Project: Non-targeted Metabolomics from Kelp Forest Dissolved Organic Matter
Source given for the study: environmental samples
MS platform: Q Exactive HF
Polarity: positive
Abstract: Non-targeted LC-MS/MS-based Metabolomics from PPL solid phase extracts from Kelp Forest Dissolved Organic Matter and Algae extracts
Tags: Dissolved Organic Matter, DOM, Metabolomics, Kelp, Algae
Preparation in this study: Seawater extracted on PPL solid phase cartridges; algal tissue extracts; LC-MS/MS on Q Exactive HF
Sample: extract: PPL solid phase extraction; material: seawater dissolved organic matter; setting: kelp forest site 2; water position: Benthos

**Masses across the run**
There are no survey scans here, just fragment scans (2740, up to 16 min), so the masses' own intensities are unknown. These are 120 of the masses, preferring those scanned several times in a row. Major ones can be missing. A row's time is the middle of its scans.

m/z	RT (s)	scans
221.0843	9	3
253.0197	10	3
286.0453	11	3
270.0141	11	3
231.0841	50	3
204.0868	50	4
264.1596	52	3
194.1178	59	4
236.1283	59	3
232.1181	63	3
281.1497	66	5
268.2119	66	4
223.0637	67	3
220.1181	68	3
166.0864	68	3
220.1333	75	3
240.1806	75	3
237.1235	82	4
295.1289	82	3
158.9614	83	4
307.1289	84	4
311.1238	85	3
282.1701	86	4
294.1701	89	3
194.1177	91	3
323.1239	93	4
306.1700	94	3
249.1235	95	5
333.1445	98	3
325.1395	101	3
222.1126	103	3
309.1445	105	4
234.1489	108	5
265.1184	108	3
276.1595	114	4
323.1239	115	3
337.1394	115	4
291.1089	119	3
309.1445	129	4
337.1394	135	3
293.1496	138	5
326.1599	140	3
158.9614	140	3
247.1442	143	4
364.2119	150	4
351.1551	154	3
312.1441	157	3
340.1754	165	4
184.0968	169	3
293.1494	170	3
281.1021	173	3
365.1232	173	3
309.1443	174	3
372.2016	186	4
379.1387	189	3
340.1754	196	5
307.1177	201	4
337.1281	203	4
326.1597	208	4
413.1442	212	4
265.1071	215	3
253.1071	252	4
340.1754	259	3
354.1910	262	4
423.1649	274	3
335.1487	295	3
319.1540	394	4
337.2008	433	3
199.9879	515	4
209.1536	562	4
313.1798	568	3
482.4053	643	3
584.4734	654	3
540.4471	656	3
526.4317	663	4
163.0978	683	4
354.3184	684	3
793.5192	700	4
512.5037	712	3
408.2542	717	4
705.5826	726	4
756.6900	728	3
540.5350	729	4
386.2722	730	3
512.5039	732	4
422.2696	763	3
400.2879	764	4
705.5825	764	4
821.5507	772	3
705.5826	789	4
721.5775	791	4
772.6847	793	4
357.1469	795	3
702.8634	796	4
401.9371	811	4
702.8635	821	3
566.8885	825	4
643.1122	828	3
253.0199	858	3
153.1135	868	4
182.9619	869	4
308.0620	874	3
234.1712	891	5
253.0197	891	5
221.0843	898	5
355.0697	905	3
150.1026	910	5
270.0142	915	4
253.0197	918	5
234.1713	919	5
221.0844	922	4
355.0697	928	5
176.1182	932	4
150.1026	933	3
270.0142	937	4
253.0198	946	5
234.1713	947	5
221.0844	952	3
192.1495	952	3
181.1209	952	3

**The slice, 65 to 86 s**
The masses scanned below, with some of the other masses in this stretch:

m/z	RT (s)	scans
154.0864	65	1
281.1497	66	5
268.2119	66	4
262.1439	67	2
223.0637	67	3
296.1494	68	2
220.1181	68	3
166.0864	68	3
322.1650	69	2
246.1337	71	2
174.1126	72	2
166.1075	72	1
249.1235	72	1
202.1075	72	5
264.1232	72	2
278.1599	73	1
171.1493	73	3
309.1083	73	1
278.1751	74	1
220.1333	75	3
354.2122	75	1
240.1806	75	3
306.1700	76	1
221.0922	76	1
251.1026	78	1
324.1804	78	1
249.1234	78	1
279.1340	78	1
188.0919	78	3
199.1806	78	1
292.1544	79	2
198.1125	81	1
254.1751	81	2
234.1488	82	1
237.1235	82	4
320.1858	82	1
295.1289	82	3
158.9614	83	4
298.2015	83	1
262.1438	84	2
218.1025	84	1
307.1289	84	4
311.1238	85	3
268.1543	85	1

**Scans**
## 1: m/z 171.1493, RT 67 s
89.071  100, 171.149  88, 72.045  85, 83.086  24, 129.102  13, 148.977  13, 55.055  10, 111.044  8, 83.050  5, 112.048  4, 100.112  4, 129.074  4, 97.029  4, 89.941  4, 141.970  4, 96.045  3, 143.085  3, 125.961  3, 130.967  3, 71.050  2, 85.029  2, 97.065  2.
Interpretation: Likely formula C9H18N2O ([M+H]+, ion C9H19N2O+). (p = 0.87).
Assigned peaks:
171.149 C9H19N2O+ precursor
129.102 C6H13N2O+ loss of C3H6
100.112 C6H14N+ loss of C3H5NO
89.071 C3H9N2O+ loss of C6H10
83.086 C6H11+ loss of C3H8N2O
83.050 C5H7O+ loss of C4H12N2
72.045 C3H6NO+ loss of C6H13N
55.055 C4H7+
Chance of each structure for C9H18N2O [M+H]+:
3-Cyclohexyl-1,1-dimethylurea, CN(C)C(=O)NC1CCCCC1: 0.14
none of these: 0.86

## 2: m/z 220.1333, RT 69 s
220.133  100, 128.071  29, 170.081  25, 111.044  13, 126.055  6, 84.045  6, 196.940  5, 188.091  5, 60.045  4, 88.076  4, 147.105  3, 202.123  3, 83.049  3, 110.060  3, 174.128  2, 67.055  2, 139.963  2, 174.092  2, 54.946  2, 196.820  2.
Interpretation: Likely formula C13H17NO2 ([M+H]+, ion C13H18NO2+). (p = 0.78).
Assigned peaks:
220.133 C13H18NO2+ precursor
202.123 C13H16NO+ loss of H2O
174.128 C12H16N+ loss of CH2O2
174.092 C11H12NO+ loss of C2H6O
147.105 C10H13N+•
128.071 C6H10NO2+ loss of C7H8
126.055 C6H8NO2+ loss of C7H10
111.044 C6H7O2+
110.060 C6H8NO+
88.076 C4H10NO+
84.045 C4H6NO+
83.049 C5H7O+
67.055 C5H7+
60.045 C2H6NO+

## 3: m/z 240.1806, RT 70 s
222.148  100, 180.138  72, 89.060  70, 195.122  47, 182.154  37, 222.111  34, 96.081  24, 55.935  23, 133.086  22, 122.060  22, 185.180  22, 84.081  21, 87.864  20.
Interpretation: Ion formula C10H26NO5+; adduct and structure open. A better scan would help confirm this.

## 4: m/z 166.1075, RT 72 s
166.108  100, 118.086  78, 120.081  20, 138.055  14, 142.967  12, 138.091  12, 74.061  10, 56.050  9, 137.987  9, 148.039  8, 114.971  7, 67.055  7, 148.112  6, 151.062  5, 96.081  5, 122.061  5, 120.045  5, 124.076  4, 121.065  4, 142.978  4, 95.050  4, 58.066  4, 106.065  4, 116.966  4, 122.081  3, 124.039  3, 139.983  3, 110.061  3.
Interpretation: Ion formula C6H16NO4+; adduct and structure open. (p = 1.00).
Assigned peaks:
166.108 C6H16NO4+ precursor
122.081 C4H12NO3+ loss of C2H4O
118.086 C5H12NO2+ loss of CH4O2
95.050 C6H7O+
74.061 C3H8NO+ loss of C3H8O3
67.055 C5H7+
58.066 C3H8N+
56.050 C3H6N+
Chance of each structure for C6H15NO4 [M+H]+:
2-hydroxy-N,N-bis(2-hydroxyethyl)ethanamine oxide, [O-][N+](CCO)(CCO)CCO: 0.45
none of these: 0.55

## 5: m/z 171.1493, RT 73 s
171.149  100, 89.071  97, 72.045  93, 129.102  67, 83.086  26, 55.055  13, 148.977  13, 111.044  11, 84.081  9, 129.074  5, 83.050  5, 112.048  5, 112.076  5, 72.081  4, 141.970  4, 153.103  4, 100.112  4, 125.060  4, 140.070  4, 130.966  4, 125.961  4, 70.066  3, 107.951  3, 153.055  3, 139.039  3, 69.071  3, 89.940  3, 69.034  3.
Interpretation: [M+H]+ of C9H18N2O; best candidate, uncertain: 3-Cyclohexyl-1,1-dimethylurea, CN(C)C(=O)NC1CCCCC1. (p = 0.61).
Assigned peaks:
171.149 C9H19N2O+ precursor
129.102 C6H13N2O+ loss of C3H6
112.076 C6H10NO+ loss of C3H9N
100.112 C6H14N+ loss of C3H5NO
89.071 C3H9N2O+ loss of C6H10
84.081 C5H10N+ loss of C4H9NO
83.086 C6H11+ loss of C3H8N2O
83.050 C5H7O+ loss of C4H12N2
72.081 C4H10N+ loss of C5H9NO
72.045 C3H6NO+ loss of C6H13N
55.055 C4H7+
Chance of each structure for C9H18N2O [M+H]+:
3-Cyclohexyl-1,1-dimethylurea, CN(C)C(=O)NC1CCCCC1: 0.61
none of these: 0.39

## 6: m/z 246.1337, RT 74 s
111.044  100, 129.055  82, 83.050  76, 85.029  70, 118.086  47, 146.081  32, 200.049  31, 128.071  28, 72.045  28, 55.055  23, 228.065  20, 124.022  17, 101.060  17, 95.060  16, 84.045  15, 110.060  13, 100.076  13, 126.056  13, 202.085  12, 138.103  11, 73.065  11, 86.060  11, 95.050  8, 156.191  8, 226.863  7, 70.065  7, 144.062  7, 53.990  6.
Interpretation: Ion formula C11H20NO5+; adduct and structure open. (p = 0.97).
Assigned peaks:
146.081 C6H12NO3+
129.055 C6H9O3+
128.071 C6H10NO2+
126.056 C6H8NO2+
118.086 C5H12NO2+
111.044 C6H7O2+
110.060 C6H8NO+
101.060 C5H9O2+
100.076 C5H10NO+
95.050 C6H7O+
86.060 C4H8NO+
85.029 C4H5O2+
84.045 C4H6NO+
83.050 C5H7O+
73.065 C4H9O+
72.045 C3H6NO+
70.065 C4H8N+
55.055 C4H7+

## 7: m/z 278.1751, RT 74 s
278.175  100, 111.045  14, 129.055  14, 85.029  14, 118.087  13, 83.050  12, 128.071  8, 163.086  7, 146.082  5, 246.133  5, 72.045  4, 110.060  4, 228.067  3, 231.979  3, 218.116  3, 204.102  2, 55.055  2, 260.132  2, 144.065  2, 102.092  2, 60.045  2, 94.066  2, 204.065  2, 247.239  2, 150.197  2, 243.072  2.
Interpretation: Ion formula C16H24NO3+; adduct and structure open. (p = 0.99).
Assigned peaks:
278.175 C16H24NO3+ precursor
204.102 C12H14NO2+ loss of C4H10O
146.082 C6H12NO3+
144.065 C6H10NO3+
129.055 C6H9O3+
128.071 C6H10NO2+
118.087 C5H12NO2+
111.045 C6H7O2+
110.060 C6H8NO+
102.092 C5H12NO+
94.066 C6H8N+
85.029 C4H5O2+
83.050 C5H7O+
72.045 C3H6NO+
60.045 C2H6NO+
55.055 C4H7+

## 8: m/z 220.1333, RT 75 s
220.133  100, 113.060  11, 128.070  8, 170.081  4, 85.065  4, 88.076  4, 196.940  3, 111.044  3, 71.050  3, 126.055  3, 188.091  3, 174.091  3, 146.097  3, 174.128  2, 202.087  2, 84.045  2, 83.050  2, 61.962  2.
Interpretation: Ion formula C13H18NO2+; adduct and structure open. (p = 0.99).
Assigned peaks:
220.133 C13H18NO2+ precursor
174.128 C12H16N+ loss of CH2O2
146.097 C10H12N+ loss of C3H6O2
128.070 C6H10NO2+ loss of C7H8
126.055 C6H8NO2+ loss of C7H10
113.060 C6H9O2+
111.044 C6H7O2+
88.076 C4H10NO+
85.065 C5H9O+
84.045 C4H6NO+
83.050 C5H7O+
71.050 C4H7O+

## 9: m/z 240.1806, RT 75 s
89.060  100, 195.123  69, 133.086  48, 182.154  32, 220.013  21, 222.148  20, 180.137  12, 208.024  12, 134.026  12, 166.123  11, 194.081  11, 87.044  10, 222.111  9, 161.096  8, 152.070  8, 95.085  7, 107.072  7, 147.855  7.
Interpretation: Tentative composition C10H26NO5+.

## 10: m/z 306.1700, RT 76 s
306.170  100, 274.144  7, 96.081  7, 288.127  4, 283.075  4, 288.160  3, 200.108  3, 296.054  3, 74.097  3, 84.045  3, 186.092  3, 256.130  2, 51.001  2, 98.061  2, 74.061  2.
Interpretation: Tentative composition C17H24NO4+. (p = 0.82).
Assigned peaks:
306.170 C17H24NO4+ precursor
288.160 C17H22NO3+ loss of H2O
274.144 C16H20NO3+ loss of CH4O
200.108 C13H14NO+
186.092 C12H12NO+
98.061 C5H8NO+
96.081 C6H10N+
84.045 C4H6NO+
74.097 C4H12N+
74.061 C3H8NO+
Chance of each structure for C17H23NO4 [M+H]+:
COC1CC=C2CCN3CCCC4(O)COC(=O)C=C4C23C1: 0.17
COC1CC=C2CCN3CCCC4(CO)OC(=O)C=C4C23C1: 0.06
COC1OC(Cc2ccccc2C(=O)O)CC1N1CCCC1: 0.03
none of these: 0.74

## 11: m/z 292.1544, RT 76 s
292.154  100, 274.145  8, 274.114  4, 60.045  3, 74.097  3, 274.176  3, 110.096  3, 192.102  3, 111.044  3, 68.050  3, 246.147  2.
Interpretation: Ion formula C16H22NO4+; adduct and structure open. (p = 0.96).
Assigned peaks:
292.154 C16H22NO4+ precursor
274.145 C16H20NO3+ loss of H2O
192.102 C11H14NO2+
111.044 C6H7O2+
74.097 C4H12N+
68.050 C4H6N+
60.045 C2H6NO+

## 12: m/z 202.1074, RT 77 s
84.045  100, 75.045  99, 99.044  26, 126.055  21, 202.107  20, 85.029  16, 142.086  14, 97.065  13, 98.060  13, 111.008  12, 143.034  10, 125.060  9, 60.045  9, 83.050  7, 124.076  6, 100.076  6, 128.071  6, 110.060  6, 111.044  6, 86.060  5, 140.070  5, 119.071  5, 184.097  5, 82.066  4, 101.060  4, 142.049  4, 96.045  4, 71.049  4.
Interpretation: Ion formula C9H16NO4+; adduct and structure open. (p = 1.00).
Assigned peaks:
202.107 C9H16NO4+ precursor
184.097 C9H14NO3+ loss of H2O
143.034 C6H7O4+ loss of C3H9N
142.086 C7H12NO2+ loss of C2H4O2
142.049 C6H8NO3+ loss of C3H8O
140.070 C7H10NO2+ loss of C2H6O2
128.071 C6H10NO2+ loss of C3H6O2
126.055 C6H8NO2+ loss of C3H8O2
125.060 C7H9O2+ loss of C2H7NO2
124.076 C7H10NO+ loss of C2H6O3
119.071 C5H11O3+ loss of C4H5NO
111.044 C6H7O2+ loss of C3H9NO2
111.008 C5H3O3+
110.060 C6H8NO+ loss of C3H8O3
101.060 C5H9O2+
100.076 C5H10NO+
99.044 C5H7O2+
98.060 C5H8NO+
97.065 C6H9O+
96.045 C5H6NO+
86.060 C4H8NO+
85.029 C4H5O2+
84.045 C4H6NO+
83.050 C5H7O+
82.066 C5H8N+
75.045 C3H7O2+
60.045 C2H6NO+

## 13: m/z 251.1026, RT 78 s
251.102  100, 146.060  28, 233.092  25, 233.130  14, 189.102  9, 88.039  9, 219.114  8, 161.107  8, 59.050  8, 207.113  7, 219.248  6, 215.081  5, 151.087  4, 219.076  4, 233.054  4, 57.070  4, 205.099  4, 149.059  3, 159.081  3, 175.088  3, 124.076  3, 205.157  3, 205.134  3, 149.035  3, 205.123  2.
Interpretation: Ion formula C12H15N2O4+; adduct and structure open. (p = 0.99).
Assigned peaks:
251.102 C12H15N2O4+ precursor
233.092 C12H13N2O3+ loss of H2O
219.076 C11H11N2O3+ loss of CH4O
207.113 C11H15N2O2+ loss of CO2
205.099 C11H13N2O2+ loss of CH2O2
189.102 C11H13N2O+ loss of CH2O3
175.088 C10H11N2O+ loss of C2H4O3
161.107 C10H13N2+ loss of C2H2O4
159.081 C11H11O+ loss of CH4N2O3
151.087 C8H11N2O+
149.035 C7H5N2O2+
146.060 C9H8NO+
124.076 C7H10NO+
88.039 C3H6NO2+
59.050 C3H7O+
57.070 C4H9+

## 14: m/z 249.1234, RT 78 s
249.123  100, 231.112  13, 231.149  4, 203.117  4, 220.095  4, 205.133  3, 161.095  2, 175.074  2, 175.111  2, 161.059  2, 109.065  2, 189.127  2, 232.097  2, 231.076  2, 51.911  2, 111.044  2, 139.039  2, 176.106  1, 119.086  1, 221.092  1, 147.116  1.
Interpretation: Ion formula C13H17N2O3+; adduct and structure open.

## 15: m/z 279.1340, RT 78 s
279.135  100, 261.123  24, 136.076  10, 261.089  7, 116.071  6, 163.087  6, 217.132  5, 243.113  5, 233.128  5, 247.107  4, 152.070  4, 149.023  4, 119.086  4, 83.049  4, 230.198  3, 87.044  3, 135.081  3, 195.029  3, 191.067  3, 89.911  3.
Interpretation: Likely formula C14H18N2O4 ([M+H]+, ion C14H19N2O4+). A better scan would help confirm this. (p = 0.74).
Assigned peaks:
279.135 C14H19N2O4+ precursor
243.113 C14H15N2O2+ loss of 2 H2O
233.128 C13H17N2O2+ loss of CH2O2
163.087 C9H11N2O+
152.070 C8H10NO2+
149.023 C8H5O3+
136.076 C8H10NO+
135.081 C9H11O+
119.086 C9H11+
116.071 C5H10NO2+
87.044 C4H7O2+
83.049 C5H7O+

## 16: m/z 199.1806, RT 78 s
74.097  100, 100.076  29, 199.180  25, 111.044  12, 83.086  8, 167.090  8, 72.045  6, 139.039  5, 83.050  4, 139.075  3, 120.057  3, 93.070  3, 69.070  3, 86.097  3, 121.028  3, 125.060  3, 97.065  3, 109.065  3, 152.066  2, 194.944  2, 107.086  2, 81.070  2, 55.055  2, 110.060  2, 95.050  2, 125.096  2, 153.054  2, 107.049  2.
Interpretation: Likely formula C11H22N2O ([M+H]+, ion C11H23N2O+). (p = 0.92). Likely class: Organic carbonic acids and derivatives.
Assigned peaks:
199.180 C11H23N2O+ precursor
100.076 C5H10NO+ loss of C6H13N
83.086 C6H11+
74.097 C4H12N+
72.045 C3H6NO+
Chance of each structure for C11H22N2O [M+H]+:
3-cyclohexyl-1,1-diethylurea, CCN(CC)C(=O)NC1CCCCC1: 0.20
none of these: 0.80

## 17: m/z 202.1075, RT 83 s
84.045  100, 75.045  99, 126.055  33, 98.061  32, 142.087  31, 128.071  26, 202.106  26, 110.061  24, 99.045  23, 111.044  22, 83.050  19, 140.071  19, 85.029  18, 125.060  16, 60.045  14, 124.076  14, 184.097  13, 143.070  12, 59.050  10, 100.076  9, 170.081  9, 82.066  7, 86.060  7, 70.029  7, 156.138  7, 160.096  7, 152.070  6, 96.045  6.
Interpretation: Ion formula C9H16NO4+; adduct and structure open. (p = 1.00).
Assigned peaks:
202.106 C9H16NO4+ precursor
184.097 C9H14NO3+ loss of H2O
170.081 C8H12NO3+ loss of CH4O
160.096 C7H14NO3+ loss of C2H2O
152.070 C8H10NO2+
143.070 C7H11O3+ loss of C2H5NO
142.087 C7H12NO2+ loss of C2H4O2
140.071 C7H10NO2+ loss of C2H6O2
128.071 C6H10NO2+ loss of C3H6O2
126.055 C6H8NO2+ loss of C3H8O2
125.060 C7H9O2+ loss of C2H7NO2
124.076 C7H10NO+ loss of C2H6O3
111.044 C6H7O2+ loss of C3H9NO2
110.061 C6H8NO+ loss of C3H8O3
100.076 C5H10NO+
99.045 C5H7O2+
98.061 C5H8NO+
96.045 C5H6NO+
86.060 C4H8NO+
85.029 C4H5O2+
84.045 C4H6NO+
83.050 C5H7O+
82.066 C5H8N+
75.045 C3H7O2+
70.029 C3H4NO+
60.045 C2H6NO+
59.050 C3H7O+

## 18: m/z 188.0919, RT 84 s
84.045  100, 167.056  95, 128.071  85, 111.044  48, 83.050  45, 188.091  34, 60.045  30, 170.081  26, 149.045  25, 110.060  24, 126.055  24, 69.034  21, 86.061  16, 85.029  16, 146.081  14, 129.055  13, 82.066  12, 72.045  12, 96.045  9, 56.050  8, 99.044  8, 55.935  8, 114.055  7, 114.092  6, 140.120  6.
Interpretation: Ion formula C8H14NO4+; adduct and structure open. (p = 1.00). Likely class: Organooxygen compounds.
Assigned peaks:
188.091 C8H14NO4+ precursor
170.081 C8H12NO3+ loss of H2O
146.081 C6H12NO3+ loss of C2H2O
129.055 C6H9O3+ loss of C2H5NO
128.071 C6H10NO2+ loss of C2H4O2
126.055 C6H8NO2+ loss of C2H6O2
114.092 C6H12NO+ loss of C2H2O3
114.055 C5H8NO2+ loss of C3H6O2
111.044 C6H7O2+ loss of C2H7NO2
110.060 C6H8NO+ loss of C2H6O3
99.044 C5H7O2+ loss of C3H7NO2
96.045 C5H6NO+ loss of C3H8O3
86.061 C4H8NO+
85.029 C4H5O2+
84.045 C4H6NO+
83.050 C5H7O+
82.066 C5H8N+
72.045 C3H6NO+
69.034 C4H5O+
60.045 C2H6NO+
56.050 C3H6N+

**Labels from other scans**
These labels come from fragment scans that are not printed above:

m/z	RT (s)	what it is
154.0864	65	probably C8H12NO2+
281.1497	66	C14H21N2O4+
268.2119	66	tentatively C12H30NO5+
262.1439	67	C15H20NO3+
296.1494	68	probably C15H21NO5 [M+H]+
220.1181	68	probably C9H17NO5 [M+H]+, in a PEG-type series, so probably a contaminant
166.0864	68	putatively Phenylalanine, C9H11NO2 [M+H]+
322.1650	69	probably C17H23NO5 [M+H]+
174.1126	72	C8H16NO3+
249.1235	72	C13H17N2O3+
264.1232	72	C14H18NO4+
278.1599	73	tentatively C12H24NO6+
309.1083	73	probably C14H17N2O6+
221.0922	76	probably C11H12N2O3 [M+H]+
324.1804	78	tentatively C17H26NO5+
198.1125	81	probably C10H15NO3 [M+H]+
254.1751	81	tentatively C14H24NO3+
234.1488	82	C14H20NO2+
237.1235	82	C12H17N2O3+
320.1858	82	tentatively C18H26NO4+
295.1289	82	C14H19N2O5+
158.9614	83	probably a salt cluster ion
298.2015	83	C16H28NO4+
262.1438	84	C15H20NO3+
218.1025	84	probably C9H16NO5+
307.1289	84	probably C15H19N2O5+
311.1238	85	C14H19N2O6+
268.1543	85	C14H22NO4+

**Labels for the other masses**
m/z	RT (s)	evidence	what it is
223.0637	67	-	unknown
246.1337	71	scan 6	C11H20NO5+
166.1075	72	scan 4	C6H16NO4+
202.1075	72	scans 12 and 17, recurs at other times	C9H16NO4+ (perhaps background, or a peak's tail)
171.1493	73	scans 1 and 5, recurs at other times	tentatively 3-Cyclohexyl-1,1-dimethylurea, C9H18N2O [M+H]+ (perhaps background, or a peak's tail)
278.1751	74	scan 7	C16H24NO3+
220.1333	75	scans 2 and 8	probably C13H17NO2 [M+H]+
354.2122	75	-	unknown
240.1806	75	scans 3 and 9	probably C10H26NO5+, in a PEG-type series, so probably a contaminant
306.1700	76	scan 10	tentatively C17H24NO4+
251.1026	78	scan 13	C12H15N2O4+
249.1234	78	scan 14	probably C13H17N2O3+
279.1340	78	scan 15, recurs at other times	probably C14H18N2O4 [M+H]+ (perhaps background, or a peak's tail)
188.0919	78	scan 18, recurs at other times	C8H14NO4+ (perhaps background, or a peak's tail)
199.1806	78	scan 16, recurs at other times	probably C11H22N2O [M+H]+ (perhaps background, or a peak's tail)
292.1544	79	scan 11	C16H22NO4+